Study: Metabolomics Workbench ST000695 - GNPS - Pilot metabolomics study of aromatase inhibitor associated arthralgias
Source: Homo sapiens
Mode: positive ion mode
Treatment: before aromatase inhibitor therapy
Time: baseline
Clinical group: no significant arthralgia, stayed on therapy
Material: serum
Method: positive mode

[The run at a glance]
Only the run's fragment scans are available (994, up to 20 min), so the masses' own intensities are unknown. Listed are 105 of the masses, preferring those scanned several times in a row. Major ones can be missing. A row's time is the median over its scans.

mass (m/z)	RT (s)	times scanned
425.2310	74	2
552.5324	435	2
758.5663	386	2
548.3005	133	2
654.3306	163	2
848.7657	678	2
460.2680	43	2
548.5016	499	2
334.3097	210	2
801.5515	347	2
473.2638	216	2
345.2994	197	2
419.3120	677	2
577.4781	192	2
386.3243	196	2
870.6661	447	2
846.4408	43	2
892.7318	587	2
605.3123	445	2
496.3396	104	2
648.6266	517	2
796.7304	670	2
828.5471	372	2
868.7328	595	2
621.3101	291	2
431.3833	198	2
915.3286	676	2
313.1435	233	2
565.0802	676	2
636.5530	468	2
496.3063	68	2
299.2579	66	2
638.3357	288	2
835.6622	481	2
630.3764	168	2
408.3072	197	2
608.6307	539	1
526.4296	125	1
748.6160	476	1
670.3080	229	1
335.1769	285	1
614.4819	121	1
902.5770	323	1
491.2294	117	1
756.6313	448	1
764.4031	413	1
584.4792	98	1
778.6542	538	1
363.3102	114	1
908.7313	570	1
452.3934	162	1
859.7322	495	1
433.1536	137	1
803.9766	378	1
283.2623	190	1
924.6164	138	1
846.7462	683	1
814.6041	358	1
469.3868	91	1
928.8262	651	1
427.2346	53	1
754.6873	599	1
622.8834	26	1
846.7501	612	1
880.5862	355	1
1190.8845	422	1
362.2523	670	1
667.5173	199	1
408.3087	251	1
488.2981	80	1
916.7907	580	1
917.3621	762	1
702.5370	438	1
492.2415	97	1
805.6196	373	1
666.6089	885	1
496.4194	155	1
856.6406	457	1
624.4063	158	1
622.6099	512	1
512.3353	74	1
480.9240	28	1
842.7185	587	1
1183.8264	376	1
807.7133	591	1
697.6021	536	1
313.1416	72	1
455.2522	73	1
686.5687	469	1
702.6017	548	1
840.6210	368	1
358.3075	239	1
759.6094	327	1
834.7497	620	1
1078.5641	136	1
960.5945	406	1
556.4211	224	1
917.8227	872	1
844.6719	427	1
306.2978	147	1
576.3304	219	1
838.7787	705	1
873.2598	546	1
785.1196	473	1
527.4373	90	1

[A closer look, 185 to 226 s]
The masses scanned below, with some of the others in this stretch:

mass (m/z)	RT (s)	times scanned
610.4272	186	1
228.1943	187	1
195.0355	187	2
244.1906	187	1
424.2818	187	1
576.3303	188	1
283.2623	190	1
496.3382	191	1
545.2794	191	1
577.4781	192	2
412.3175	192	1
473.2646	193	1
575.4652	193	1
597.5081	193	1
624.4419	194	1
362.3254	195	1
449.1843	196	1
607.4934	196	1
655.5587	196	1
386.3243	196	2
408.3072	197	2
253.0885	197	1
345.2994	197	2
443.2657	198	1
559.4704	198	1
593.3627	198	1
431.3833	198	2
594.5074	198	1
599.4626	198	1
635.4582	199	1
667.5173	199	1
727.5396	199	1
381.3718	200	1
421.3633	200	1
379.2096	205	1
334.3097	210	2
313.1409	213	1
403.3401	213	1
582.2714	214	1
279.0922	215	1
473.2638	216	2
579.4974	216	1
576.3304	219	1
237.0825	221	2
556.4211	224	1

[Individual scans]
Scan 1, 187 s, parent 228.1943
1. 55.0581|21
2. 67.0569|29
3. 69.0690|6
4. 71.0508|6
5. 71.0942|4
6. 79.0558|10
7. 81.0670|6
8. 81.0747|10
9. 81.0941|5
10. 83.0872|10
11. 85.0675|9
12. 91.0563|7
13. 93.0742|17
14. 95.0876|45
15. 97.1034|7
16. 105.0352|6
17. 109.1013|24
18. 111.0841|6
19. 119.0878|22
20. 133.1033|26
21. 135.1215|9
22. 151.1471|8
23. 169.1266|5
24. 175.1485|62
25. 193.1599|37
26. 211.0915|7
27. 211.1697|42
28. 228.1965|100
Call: Ion formula C13H26NO2+; adduct and structure open. A better scan would help confirm this.

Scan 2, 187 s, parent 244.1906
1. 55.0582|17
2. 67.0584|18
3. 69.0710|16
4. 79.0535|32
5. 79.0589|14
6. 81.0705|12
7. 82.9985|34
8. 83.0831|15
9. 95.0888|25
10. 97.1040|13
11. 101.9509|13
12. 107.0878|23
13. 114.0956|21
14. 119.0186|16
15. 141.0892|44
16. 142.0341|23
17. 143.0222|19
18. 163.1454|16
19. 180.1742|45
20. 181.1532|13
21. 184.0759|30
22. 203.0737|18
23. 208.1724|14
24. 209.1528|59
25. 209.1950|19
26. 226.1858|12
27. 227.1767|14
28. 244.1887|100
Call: Small ions: 81.0705 C6H9+, 69.0710 C5H9+.

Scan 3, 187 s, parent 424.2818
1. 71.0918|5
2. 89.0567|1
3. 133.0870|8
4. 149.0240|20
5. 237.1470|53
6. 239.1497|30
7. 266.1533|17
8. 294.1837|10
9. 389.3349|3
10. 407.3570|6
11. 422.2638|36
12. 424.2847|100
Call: Tentative formulas, best first: C20H43NO6P+ 0.16.

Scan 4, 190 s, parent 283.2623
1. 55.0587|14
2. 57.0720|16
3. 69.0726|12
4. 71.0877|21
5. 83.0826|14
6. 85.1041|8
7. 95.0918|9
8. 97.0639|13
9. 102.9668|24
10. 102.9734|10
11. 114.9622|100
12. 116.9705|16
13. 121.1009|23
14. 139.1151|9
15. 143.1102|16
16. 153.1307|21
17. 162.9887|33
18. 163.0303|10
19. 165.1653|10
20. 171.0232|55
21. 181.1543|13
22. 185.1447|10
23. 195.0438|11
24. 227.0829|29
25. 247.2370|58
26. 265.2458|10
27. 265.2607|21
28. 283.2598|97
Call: No confident match or formula.

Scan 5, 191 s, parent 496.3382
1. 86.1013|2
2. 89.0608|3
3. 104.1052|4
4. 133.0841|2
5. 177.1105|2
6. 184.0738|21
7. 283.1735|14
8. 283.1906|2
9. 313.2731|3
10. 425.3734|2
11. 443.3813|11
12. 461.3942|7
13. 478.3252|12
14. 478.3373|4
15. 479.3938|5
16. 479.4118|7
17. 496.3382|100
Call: Ion formula C24H51NO7P+; adduct and structure open.

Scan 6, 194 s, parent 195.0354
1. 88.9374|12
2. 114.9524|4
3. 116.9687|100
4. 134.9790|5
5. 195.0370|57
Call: Reads as inorganic or metal-containing ion.

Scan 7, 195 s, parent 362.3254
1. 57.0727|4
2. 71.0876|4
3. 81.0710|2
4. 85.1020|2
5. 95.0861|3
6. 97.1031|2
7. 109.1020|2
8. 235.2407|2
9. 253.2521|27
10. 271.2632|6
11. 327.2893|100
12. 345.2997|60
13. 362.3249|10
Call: Likely the lipid MG 17:0 (C20H40O4, [M+NH4]+).
Assigned peaks: m/z 253.2521 C17H33O+; m/z 271.2632 C17H35O2+ (C3H9NO2 lost); m/z 327.2893 C20H39O3+ (H2O + NH3 lost); m/z 345.2997 C20H41O4+ (NH3 lost); m/z 362.3249 C20H44NO4+ (precursor)

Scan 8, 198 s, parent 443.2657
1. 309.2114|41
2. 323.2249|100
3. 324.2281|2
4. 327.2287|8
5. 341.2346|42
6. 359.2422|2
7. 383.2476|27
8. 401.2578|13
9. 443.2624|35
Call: Tentative formulas, best first: C20H45O6P2+ 0.15. Precursor loses C2H2O to 401.2578, C2H4O2 to 383.2476.

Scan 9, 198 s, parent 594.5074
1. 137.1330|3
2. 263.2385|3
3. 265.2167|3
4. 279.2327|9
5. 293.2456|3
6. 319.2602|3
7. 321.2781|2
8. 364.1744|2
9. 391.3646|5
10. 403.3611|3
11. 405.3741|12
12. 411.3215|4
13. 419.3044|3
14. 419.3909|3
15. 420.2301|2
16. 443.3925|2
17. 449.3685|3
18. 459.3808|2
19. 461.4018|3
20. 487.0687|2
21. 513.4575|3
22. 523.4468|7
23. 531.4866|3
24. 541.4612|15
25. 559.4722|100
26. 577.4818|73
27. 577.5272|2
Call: Likely formula C36H64O5 ([M+NH4]+, ion C36H68NO5+).
Assigned peaks: m/z 279.2327 C18H31O2+; m/z 405.3741 C27H49O2+ (C9H19NO3 lost); m/z 541.4612 C36H61O3+ (2 H2O + NH3 lost); m/z 559.4722 C36H63O4+ (H2O + NH3 lost); m/z 577.4818 C36H65O5+ (NH3 lost)

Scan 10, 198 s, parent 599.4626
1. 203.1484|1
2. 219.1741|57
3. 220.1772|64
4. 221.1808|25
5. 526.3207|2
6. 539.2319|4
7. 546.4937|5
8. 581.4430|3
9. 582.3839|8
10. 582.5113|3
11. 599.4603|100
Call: Comes out with scan 9, and the two masses fit one molecule, C36H64O5, as [M+NH4]+ there and [M+Na]+ here. That would make the ion C36H64NaO5+.

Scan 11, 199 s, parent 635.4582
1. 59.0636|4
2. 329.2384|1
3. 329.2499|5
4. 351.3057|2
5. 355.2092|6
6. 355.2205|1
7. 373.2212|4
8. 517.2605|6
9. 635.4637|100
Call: Ion formula probably C36H68KO6+. Another ion of the same compound would help confirm this.

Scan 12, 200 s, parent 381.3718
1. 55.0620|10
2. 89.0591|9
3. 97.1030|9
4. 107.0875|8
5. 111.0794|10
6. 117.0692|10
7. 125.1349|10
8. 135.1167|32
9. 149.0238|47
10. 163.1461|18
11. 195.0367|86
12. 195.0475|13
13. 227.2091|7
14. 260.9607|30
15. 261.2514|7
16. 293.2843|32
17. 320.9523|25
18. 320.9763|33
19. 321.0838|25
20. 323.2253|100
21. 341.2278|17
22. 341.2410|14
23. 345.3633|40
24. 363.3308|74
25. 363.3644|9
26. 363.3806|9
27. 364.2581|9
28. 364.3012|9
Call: Small ions: 135.1167 C10H15+, 89.0591 C4H9O2+.

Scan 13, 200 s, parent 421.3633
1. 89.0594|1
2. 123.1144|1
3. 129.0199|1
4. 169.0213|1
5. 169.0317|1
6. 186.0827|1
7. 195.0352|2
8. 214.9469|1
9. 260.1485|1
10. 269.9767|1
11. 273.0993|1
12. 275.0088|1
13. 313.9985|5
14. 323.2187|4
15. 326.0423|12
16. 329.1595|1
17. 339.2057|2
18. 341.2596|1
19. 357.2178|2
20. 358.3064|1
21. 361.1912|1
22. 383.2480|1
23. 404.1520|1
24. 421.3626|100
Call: Ion formula C25H50NaO3+; adduct and structure open. Another ion of the same compound would help confirm this.

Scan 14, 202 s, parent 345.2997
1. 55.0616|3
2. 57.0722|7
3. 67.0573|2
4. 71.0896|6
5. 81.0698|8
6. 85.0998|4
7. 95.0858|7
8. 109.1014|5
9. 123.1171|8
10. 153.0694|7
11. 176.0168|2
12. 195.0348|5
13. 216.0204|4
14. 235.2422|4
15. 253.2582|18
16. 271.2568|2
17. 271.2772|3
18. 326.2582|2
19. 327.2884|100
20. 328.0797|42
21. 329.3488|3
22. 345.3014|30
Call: Appears at about the same time as scan 7, and together they fit one molecule, C20H40O4, as [M+NH4]+ there and [M+H]+ here. The ion is then C20H41O4+.
Assigned peaks: m/z 81.0698 C6H9+; m/z 95.0858 C7H11+; m/z 109.1014 C8H13+; m/z 123.1171 C9H15+; m/z 235.2422 C17H31+; m/z 327.2884 C20H39O3+ (H2O lost); m/z 345.3014 C20H41O4+ (precursor)

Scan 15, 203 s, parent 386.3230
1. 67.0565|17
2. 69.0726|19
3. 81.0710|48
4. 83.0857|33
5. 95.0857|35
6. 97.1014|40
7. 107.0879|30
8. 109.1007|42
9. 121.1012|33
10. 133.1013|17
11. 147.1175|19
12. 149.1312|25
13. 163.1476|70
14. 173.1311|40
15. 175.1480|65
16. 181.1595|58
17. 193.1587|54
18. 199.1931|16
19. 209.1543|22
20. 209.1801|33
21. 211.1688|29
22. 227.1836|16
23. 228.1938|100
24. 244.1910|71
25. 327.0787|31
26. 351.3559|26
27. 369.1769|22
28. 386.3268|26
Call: Ion formula probably C22H44NO4+. A better scan would help confirm this.
Assigned peaks: m/z 81.0710 C6H9+; m/z 83.0857 C6H11+; m/z 95.0857 C7H11+; m/z 97.1014 C7H13+; m/z 109.1007 C8H13+; m/z 121.1012 C9H13+; m/z 133.1013 C10H13+; m/z 147.1175 C11H15+; m/z 163.1476 C12H19+; m/z 175.1480 C13H19+; m/z 181.1595 C12H21O+; m/z 193.1587 C13H21O+; m/z 209.1543 C13H21O2+; m/z 211.1688 C13H23O2+ (C9H21NO2 lost); m/z 244.1910 C13H26NO3+ (C9H18O lost); m/z 386.3268 C22H44NO4+ (precursor)

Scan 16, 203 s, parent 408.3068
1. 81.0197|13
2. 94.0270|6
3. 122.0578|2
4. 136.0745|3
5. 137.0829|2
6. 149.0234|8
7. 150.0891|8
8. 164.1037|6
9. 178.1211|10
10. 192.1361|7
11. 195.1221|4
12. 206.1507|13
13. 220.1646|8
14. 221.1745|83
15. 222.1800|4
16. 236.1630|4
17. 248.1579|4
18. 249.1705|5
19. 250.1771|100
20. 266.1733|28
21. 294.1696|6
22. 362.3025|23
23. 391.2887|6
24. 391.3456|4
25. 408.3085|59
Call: Ion formula probably C24H42NO4+. A better scan would help confirm this.

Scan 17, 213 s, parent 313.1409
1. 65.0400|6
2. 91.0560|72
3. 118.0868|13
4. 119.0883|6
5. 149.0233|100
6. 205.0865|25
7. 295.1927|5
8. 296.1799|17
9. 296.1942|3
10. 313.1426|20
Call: [M+H]+ of C19H20O4; probably Benzyl butyl phthalate, CCCCOC(=O)c1ccccc1C(=O)OCc1ccccc1 or a near isomer. A better scan would help confirm this.
Assigned peaks: m/z 149.0233 C8H5O3+ (C11H16O lost); m/z 205.0865 C12H13O3+ (C7H8O lost); m/z 313.1426 C19H21O4+ (precursor)

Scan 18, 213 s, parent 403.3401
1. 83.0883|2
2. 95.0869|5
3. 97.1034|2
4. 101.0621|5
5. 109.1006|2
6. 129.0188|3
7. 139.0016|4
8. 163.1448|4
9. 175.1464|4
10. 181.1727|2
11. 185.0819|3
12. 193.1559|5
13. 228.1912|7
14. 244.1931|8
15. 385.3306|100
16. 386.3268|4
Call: Likely formula C23H46O5 ([M+H]+, ion C23H47O5+). A better scan would help confirm this.
Assigned peaks: m/z 385.3306 C23H45O4+ (H2O lost)
Candidates for C23H46O5 [M+H]+, with the chance of each: [3-hydroxy-2,2-bis(hydroxymethyl)propyl] octadecanoate, CCCCCCCCCCCCCCCCCC(=O)OCC(CO)(CO)CO: 31%; [2-hydroxy-3-(2-hydroxyethoxy)propyl] octadecanoate, CCCCCCCCCCCCCCCCCC(=O)OCC(O)COCCO: 6%; CC(CCC(C(=O)OCC(CO)(CO)CO)C(C)CC(C)(C)C)CC(C)(C)C: 6%; CC(C)CCCCCCCCCCCCCCC(=O)OCC(CO)(CO)CO: 4%; none of these: 53%

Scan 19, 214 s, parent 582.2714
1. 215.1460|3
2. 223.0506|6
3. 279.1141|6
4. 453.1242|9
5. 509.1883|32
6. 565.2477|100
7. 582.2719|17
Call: Ion formula probably C29H46NO7P2+.
Assigned peaks: m/z 453.1242 C21H27O7P2+ (C8H19N lost); m/z 509.1883 C25H35O7P2+ (C4H11N lost); m/z 565.2477 C29H43O7P2+ (NH3 lost); m/z 582.2719 C29H46NO7P2+ (precursor)

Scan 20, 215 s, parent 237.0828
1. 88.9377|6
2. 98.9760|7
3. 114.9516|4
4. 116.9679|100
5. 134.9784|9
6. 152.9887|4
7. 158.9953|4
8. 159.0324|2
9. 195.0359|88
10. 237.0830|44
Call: Reads as inorganic or metal-containing ion.

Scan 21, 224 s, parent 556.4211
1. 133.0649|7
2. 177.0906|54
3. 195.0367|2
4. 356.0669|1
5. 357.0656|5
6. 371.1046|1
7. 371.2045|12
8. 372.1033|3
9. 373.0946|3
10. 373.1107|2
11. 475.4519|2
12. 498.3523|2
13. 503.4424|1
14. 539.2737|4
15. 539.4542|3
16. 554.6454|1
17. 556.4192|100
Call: Tentative formulas, best first: C31H58NO7+ 0.17.

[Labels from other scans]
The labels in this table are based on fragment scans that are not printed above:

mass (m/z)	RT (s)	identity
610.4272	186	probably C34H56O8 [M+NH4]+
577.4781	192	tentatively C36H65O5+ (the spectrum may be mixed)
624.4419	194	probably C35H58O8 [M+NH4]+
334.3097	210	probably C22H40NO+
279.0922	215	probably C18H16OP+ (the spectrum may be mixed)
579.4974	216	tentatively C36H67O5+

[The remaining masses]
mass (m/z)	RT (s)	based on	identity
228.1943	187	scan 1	probably C13H26NO2+
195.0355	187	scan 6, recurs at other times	probably an inorganic or metal-containing ion (perhaps background, or a peak's tail)
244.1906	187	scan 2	not assigned
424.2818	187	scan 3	not assigned
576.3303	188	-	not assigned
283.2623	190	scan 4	not assigned
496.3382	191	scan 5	probably C24H51NO7P+
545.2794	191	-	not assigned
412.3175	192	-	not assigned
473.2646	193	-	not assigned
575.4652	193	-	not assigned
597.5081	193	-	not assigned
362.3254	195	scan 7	likely MG 17:0, C20H40O4 [M+NH4]+
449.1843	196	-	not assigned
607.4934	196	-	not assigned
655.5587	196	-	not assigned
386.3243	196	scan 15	tentatively C22H44NO4+
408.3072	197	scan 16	tentatively C24H42NO4+
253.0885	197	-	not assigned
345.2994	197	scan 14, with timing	probably [M+H]+ of the molecule that gives 362.3254 (likely MG 17:0)
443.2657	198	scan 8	not assigned
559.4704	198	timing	probably [M+H-H2O]+ of the molecule that gives 594.5074 (C36H64O5)
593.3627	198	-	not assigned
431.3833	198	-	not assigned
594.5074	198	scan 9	probably C36H64O5 [M+NH4]+
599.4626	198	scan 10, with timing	probably [M+Na]+ of the molecule that gives 594.5074 (C36H64O5)
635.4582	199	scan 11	tentatively C36H68KO6+
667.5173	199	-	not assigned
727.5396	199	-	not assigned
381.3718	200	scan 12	not assigned
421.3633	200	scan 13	probably C25H50NaO3+
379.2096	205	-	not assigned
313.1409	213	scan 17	likely Benzyl butyl phthalate or an isomer, C19H20O4 [M+H]+, usually a lab contaminant
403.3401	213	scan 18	probably C23H46O5 [M+H]+
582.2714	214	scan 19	tentatively C29H46NO7P2+
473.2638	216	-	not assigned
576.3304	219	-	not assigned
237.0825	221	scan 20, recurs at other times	probably an inorganic or metal-containing ion (perhaps background, or a peak's tail)
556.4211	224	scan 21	not assigned

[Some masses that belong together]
- At 195 s, 2 masses probably come from one molecule, likely MG 17:0 (C20H40O4): 362.3254 [M+NH4]+ and 345.2994 [M+H]+.
- At 198 s, 3 masses probably come from one molecule, C36H64O5: 594.5074 [M+NH4]+, 599.4626 [M+Na]+ and 559.4704 [M+H-H2O]+.